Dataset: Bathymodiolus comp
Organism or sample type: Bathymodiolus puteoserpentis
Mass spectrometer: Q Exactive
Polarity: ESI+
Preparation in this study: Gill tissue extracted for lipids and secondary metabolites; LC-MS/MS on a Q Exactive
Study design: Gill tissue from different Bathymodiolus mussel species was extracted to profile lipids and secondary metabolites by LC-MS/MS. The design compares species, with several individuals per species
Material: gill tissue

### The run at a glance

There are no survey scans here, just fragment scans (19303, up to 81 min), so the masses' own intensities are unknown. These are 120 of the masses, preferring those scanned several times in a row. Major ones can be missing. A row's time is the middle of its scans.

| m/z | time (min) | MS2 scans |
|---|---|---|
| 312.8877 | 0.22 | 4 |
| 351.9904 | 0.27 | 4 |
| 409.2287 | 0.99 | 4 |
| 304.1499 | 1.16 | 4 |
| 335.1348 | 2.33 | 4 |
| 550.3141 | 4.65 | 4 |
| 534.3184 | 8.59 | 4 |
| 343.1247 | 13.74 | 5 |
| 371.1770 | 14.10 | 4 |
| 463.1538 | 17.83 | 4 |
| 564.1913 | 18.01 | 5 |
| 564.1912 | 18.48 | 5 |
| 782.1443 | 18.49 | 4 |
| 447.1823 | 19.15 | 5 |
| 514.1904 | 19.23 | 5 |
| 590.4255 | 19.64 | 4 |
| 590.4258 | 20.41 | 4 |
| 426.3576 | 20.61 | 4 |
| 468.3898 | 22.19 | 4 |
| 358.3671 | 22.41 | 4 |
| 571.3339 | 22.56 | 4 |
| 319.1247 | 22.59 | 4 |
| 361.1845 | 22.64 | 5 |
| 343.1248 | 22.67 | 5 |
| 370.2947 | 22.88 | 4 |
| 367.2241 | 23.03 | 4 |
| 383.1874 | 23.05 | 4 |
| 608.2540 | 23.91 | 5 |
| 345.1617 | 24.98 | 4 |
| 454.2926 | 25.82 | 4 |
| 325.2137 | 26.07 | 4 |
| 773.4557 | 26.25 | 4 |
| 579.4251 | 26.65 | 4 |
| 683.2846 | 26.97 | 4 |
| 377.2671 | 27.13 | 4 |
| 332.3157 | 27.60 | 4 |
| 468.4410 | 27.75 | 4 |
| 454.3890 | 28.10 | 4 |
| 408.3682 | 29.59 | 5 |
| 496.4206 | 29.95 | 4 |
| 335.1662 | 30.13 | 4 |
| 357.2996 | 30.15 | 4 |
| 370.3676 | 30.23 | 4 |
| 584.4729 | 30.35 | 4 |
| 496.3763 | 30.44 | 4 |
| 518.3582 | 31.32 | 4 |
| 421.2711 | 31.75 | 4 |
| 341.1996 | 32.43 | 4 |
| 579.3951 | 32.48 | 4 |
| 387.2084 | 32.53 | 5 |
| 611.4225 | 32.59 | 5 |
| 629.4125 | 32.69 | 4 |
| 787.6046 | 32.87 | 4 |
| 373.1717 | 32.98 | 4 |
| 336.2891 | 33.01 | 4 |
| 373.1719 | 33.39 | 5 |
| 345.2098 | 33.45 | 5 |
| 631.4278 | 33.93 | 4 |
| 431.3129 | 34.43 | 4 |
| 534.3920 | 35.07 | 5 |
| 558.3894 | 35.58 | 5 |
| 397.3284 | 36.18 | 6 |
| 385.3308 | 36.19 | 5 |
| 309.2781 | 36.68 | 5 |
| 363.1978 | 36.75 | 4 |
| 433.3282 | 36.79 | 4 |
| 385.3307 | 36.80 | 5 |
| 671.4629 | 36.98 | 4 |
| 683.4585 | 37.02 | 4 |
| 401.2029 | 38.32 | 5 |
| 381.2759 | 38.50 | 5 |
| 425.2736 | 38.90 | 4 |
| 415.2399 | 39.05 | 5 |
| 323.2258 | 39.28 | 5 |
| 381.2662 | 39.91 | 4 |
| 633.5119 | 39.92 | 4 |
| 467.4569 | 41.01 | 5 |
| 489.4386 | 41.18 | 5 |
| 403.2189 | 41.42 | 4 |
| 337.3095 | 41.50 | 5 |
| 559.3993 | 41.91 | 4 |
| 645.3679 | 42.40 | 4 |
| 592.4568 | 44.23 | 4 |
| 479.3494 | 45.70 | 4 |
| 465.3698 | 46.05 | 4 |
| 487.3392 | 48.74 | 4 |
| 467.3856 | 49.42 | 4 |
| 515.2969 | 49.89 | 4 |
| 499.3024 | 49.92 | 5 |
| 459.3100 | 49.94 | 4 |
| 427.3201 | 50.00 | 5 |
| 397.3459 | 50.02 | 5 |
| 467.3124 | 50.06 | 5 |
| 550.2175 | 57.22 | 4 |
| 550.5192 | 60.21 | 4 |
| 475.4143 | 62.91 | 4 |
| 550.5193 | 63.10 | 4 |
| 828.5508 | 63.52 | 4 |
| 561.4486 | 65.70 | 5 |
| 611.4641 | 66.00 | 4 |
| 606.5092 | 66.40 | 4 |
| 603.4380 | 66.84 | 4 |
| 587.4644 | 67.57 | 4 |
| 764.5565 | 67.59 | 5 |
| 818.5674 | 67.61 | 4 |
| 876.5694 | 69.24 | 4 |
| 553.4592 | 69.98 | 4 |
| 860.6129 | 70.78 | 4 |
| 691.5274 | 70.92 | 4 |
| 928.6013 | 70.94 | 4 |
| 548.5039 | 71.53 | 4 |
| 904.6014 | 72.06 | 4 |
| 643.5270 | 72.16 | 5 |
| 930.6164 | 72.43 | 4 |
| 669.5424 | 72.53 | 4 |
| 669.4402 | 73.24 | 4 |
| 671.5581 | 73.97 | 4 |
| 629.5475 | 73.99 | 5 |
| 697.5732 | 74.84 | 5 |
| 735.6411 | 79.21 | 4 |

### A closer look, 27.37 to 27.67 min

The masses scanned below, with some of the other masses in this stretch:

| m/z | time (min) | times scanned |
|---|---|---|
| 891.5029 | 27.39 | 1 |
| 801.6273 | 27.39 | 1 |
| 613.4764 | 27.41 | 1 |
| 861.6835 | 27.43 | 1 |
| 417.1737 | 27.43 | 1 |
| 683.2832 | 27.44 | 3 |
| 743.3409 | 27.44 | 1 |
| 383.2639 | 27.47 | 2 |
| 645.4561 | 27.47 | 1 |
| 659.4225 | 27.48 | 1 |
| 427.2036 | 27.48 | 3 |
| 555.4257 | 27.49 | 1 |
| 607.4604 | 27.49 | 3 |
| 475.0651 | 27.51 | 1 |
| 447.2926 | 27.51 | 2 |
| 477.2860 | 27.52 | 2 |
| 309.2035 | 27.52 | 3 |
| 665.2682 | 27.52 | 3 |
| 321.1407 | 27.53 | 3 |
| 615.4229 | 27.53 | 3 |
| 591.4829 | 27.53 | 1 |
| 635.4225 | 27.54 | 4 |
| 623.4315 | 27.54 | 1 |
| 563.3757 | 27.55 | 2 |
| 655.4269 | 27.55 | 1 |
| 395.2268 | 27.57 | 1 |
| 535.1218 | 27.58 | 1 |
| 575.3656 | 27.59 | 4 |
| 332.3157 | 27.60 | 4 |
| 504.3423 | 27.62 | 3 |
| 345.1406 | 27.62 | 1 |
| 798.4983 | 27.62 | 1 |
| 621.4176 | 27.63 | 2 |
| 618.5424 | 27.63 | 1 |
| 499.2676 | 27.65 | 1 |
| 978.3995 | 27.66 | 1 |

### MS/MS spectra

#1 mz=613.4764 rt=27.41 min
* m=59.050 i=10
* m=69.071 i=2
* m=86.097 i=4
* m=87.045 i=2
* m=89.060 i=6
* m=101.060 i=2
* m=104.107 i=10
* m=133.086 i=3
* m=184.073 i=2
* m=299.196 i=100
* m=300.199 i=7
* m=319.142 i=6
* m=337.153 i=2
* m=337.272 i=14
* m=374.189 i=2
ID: By mass alone: 104.107 C5H14NO+, 89.060 C4H9O2+, 59.050 C3H7O+.

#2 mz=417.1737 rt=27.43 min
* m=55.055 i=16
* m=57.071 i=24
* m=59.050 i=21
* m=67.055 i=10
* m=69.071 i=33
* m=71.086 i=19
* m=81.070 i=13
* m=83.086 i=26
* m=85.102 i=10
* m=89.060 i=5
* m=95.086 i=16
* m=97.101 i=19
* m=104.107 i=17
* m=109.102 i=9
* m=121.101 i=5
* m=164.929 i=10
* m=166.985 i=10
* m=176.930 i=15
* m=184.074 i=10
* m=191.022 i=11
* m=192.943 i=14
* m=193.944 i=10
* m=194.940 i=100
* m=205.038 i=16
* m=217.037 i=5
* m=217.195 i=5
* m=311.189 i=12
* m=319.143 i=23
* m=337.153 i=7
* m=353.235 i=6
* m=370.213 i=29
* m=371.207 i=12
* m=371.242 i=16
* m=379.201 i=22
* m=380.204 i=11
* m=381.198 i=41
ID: Mass differences fit HCl to 381.198. By mass alone: 97.101 C7H13+, 83.086 C6H11+, 71.086 C5H11+, 69.071 C5H9+, 59.050 C3H7O+.

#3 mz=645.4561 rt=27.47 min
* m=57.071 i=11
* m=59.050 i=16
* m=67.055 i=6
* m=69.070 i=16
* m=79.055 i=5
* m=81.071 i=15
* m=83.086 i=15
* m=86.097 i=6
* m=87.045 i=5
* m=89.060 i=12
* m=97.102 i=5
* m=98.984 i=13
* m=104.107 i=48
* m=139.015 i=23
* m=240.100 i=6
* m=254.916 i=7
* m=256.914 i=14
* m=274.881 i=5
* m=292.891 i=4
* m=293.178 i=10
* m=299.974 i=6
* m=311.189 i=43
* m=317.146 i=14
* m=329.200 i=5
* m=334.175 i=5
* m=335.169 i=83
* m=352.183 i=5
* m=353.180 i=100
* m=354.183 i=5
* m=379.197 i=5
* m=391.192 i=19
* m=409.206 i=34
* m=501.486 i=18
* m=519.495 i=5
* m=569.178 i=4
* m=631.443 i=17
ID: By mass alone: 104.107 C5H14NO+, 83.086 C6H11+, 81.071 C6H9+, 69.070 C5H9+, 59.050 C3H7O+. Commonly read as 104.107 (choline), though other structures fit.

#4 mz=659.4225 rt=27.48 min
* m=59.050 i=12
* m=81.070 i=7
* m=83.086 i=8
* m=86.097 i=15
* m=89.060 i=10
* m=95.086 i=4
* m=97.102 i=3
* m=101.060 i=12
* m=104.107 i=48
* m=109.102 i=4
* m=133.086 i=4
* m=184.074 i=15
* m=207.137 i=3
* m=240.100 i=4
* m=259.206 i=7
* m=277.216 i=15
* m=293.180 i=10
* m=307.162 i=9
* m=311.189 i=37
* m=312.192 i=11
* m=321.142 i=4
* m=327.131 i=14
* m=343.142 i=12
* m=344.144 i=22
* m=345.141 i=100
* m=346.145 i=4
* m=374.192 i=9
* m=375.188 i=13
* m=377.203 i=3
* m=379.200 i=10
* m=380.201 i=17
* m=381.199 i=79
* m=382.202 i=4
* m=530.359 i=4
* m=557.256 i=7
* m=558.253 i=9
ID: By mass alone: 104.107 C5H14NO+, 101.060 C5H9O2+, 89.060 C4H9O2+, 86.097 C5H12N+, 59.050 C3H7O+. Commonly read as 104.107 (choline), though other structures fit. Tentative formulas, best first: C32H59N4O10+ 0.21.

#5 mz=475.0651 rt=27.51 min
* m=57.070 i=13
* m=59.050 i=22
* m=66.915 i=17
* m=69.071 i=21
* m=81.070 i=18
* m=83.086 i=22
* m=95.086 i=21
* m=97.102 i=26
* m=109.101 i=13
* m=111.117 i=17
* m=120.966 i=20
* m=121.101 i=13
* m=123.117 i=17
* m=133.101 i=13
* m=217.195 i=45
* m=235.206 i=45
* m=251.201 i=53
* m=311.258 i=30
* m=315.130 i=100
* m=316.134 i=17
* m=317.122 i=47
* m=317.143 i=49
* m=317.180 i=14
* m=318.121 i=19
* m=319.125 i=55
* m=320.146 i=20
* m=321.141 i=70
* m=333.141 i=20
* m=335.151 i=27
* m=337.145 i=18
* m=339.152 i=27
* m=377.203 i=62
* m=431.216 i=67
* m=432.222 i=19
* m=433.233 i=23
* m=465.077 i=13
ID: By mass alone: 97.102 C7H13+, 95.086 C7H11+, 83.086 C6H11+, 81.070 C6H9+, 69.071 C5H9+.

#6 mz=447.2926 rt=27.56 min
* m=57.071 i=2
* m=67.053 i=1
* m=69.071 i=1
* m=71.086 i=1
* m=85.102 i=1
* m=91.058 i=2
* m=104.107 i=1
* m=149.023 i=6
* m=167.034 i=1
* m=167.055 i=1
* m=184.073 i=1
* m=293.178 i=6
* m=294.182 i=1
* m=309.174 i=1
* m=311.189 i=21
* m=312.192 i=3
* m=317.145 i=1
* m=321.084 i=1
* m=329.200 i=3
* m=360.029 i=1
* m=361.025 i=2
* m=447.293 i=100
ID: Ion formula C21H44NaO8+; adduct and structure open. Another ion of the same compound would help confirm this.

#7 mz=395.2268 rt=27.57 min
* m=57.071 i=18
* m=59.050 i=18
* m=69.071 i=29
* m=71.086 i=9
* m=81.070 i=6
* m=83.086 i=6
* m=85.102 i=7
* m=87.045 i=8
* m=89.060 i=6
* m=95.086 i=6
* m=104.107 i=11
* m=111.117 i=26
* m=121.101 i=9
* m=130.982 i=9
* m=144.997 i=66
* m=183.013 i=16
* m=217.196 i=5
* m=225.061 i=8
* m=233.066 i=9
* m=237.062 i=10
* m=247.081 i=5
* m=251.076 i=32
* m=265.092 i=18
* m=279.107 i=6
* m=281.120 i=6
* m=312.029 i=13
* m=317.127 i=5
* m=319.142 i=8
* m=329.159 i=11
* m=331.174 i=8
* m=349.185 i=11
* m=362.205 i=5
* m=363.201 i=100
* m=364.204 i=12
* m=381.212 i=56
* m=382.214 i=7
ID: Mass differences fit CH4O to 363.201, C2H6O to 349.185. By mass alone: 121.101 C9H13+, 111.117 C8H15+, 104.107 C5H14NO+, 71.086 C5H11+, 69.071 C5H9+.

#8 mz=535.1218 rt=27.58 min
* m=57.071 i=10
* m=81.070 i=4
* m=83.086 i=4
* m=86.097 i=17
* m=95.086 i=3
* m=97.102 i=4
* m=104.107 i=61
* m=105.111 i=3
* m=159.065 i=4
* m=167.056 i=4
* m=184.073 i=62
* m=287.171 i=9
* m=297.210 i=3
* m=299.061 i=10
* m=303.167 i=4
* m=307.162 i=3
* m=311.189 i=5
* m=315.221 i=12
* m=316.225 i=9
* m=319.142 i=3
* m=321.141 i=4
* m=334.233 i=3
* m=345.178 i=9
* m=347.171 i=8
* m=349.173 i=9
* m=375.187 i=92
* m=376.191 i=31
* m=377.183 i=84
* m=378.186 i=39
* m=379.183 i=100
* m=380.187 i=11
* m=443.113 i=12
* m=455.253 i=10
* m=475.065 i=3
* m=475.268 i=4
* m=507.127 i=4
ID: By mass alone: 104.107 C5H14NO+, 86.097 C5H12N+, 57.071 C4H9+. Commonly read as 104.107 (choline), though other structures fit.

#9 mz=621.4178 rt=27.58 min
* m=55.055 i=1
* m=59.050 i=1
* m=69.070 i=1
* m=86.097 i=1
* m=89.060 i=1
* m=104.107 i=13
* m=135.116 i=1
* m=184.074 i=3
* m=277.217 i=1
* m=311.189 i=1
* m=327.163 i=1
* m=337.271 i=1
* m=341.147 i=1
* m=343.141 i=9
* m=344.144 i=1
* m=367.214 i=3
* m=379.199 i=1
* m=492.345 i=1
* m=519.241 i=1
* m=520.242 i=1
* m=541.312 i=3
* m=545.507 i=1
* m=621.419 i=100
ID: Ion formula C30H62NaO11+; adduct and structure open. Another ion of the same compound would help confirm this.

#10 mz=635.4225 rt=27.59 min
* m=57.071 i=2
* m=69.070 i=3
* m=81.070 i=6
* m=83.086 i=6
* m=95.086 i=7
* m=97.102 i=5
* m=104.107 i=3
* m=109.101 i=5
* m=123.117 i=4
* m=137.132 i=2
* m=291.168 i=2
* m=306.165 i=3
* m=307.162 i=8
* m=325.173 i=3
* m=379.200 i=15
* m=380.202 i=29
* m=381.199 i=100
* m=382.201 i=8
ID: By mass alone: 109.101 C8H13+, 95.086 C7H11+, 83.086 C6H11+, 81.070 C6H9+.

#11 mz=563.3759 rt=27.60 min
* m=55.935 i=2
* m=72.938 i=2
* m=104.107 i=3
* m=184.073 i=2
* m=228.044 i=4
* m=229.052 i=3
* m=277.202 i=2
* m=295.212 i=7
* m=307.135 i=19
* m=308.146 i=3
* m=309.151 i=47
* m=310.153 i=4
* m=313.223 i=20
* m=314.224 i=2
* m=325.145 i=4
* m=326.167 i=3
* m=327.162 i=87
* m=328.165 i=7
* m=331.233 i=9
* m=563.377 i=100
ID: Ion formula C27H56NaO10+; adduct and structure open. Another ion of the same compound would help confirm this.

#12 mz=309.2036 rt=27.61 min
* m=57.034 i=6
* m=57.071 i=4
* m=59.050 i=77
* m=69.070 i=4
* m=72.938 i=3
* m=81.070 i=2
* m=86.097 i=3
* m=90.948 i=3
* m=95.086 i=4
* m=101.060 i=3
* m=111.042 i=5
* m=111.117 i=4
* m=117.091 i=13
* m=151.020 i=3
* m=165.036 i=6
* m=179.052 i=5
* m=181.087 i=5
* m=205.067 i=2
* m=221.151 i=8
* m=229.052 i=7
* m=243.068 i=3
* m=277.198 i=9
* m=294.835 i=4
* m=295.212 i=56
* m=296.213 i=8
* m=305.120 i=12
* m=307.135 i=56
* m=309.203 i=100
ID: Ion formula probably C16H30NaO4+. A better scan would help confirm this.

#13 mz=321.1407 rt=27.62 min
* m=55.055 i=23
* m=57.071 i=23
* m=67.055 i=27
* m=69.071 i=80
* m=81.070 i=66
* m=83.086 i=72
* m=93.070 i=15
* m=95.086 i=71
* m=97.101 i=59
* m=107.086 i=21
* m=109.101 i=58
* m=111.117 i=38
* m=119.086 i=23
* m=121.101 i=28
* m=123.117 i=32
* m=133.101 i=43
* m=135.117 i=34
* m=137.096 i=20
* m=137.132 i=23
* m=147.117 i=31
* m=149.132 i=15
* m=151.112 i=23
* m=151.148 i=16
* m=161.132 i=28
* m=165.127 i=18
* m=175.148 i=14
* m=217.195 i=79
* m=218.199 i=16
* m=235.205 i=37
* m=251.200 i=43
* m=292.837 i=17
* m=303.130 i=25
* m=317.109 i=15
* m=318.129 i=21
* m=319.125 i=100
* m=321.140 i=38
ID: Mass differences fit H2O to 303.130. By mass alone: 97.101 C7H13+, 95.086 C7H11+, 83.086 C6H11+, 81.070 C6H9+, 69.071 C5H9+.

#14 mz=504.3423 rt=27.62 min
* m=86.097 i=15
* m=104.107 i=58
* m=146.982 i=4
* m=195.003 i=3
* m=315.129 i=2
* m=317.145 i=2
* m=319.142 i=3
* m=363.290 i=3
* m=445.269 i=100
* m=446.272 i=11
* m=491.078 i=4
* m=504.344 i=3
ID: A weak lead: LPC O-16:0, C24H52NO6P, [M+Na]+. (p = 0.64)

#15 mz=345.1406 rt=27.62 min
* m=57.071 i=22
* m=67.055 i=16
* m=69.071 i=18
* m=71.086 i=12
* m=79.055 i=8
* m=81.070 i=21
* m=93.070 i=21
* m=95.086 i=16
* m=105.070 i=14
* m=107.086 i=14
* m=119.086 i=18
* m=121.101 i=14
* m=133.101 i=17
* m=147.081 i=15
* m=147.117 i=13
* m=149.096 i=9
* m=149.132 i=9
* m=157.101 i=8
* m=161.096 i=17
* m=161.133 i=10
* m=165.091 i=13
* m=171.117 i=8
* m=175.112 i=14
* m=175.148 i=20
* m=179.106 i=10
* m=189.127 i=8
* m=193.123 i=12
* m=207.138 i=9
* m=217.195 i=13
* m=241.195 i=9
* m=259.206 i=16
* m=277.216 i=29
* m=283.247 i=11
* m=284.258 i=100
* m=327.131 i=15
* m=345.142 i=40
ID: Mass differences fit H2O to 327.131. By mass alone: 133.101 C10H13+, 119.086 C9H11+, 93.070 C7H9+, 81.070 C6H9+, 69.071 C5H9+.

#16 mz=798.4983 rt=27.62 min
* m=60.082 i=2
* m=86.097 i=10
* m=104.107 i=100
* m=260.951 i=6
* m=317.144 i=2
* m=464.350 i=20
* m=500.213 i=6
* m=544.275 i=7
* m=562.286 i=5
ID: By mass alone: 104.107 C5H14NO+, 86.097 C5H12N+. Commonly read as 104.107 (choline), though other structures fit.

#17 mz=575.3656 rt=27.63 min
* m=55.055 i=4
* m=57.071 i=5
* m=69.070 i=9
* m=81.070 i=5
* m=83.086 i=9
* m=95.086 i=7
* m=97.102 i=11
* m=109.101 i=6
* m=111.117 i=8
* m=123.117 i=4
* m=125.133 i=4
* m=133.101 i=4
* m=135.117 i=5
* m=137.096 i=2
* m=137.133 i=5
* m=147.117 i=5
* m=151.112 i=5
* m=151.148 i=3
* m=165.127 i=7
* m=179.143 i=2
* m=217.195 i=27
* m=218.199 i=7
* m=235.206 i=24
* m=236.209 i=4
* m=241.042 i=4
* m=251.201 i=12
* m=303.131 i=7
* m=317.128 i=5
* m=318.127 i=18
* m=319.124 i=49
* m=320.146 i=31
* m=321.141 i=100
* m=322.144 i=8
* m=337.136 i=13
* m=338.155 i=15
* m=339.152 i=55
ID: By mass alone: 111.117 C8H15+, 97.102 C7H13+, 95.086 C7H11+, 83.086 C6H11+, 69.070 C5H9+.

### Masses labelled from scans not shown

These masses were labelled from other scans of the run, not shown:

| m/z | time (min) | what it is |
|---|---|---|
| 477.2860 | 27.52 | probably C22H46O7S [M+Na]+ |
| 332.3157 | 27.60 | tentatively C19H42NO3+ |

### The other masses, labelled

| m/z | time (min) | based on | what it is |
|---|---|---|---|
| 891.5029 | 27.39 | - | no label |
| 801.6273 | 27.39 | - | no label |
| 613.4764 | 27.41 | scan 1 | no label |
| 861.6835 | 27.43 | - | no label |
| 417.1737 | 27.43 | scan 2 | no label |
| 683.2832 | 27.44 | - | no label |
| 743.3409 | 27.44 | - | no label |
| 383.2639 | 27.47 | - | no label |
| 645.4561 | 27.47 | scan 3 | no label |
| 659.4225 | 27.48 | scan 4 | no label |
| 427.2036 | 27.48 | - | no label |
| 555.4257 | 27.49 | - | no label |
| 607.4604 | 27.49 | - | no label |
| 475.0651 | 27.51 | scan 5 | no label |
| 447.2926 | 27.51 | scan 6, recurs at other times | probably C21H44NaO8+ (perhaps background, or a peak's tail) |
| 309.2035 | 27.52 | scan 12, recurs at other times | tentatively C16H30NaO4+ (perhaps background, or a peak's tail) |
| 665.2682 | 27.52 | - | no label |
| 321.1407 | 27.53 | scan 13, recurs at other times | no label (perhaps background, or a peak's tail) |
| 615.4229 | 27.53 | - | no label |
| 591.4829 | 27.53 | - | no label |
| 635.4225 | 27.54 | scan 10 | no label |
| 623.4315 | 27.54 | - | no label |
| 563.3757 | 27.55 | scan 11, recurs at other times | probably C27H56NaO10+ (perhaps background, or a peak's tail) |
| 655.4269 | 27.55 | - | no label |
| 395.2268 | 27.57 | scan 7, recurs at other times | no label (perhaps background, or a peak's tail) |
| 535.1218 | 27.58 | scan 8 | no label |
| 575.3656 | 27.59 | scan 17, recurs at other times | no label (perhaps background, or a peak's tail) |
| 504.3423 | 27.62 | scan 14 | tentatively LPC O-16:0, C24H52NO6P [M+Na]+ |
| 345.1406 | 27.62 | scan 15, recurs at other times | no label (perhaps background, or a peak's tail) |
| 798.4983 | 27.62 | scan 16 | no label |
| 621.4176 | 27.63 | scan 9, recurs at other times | probably C30H62NaO11+ (perhaps background, or a peak's tail) |
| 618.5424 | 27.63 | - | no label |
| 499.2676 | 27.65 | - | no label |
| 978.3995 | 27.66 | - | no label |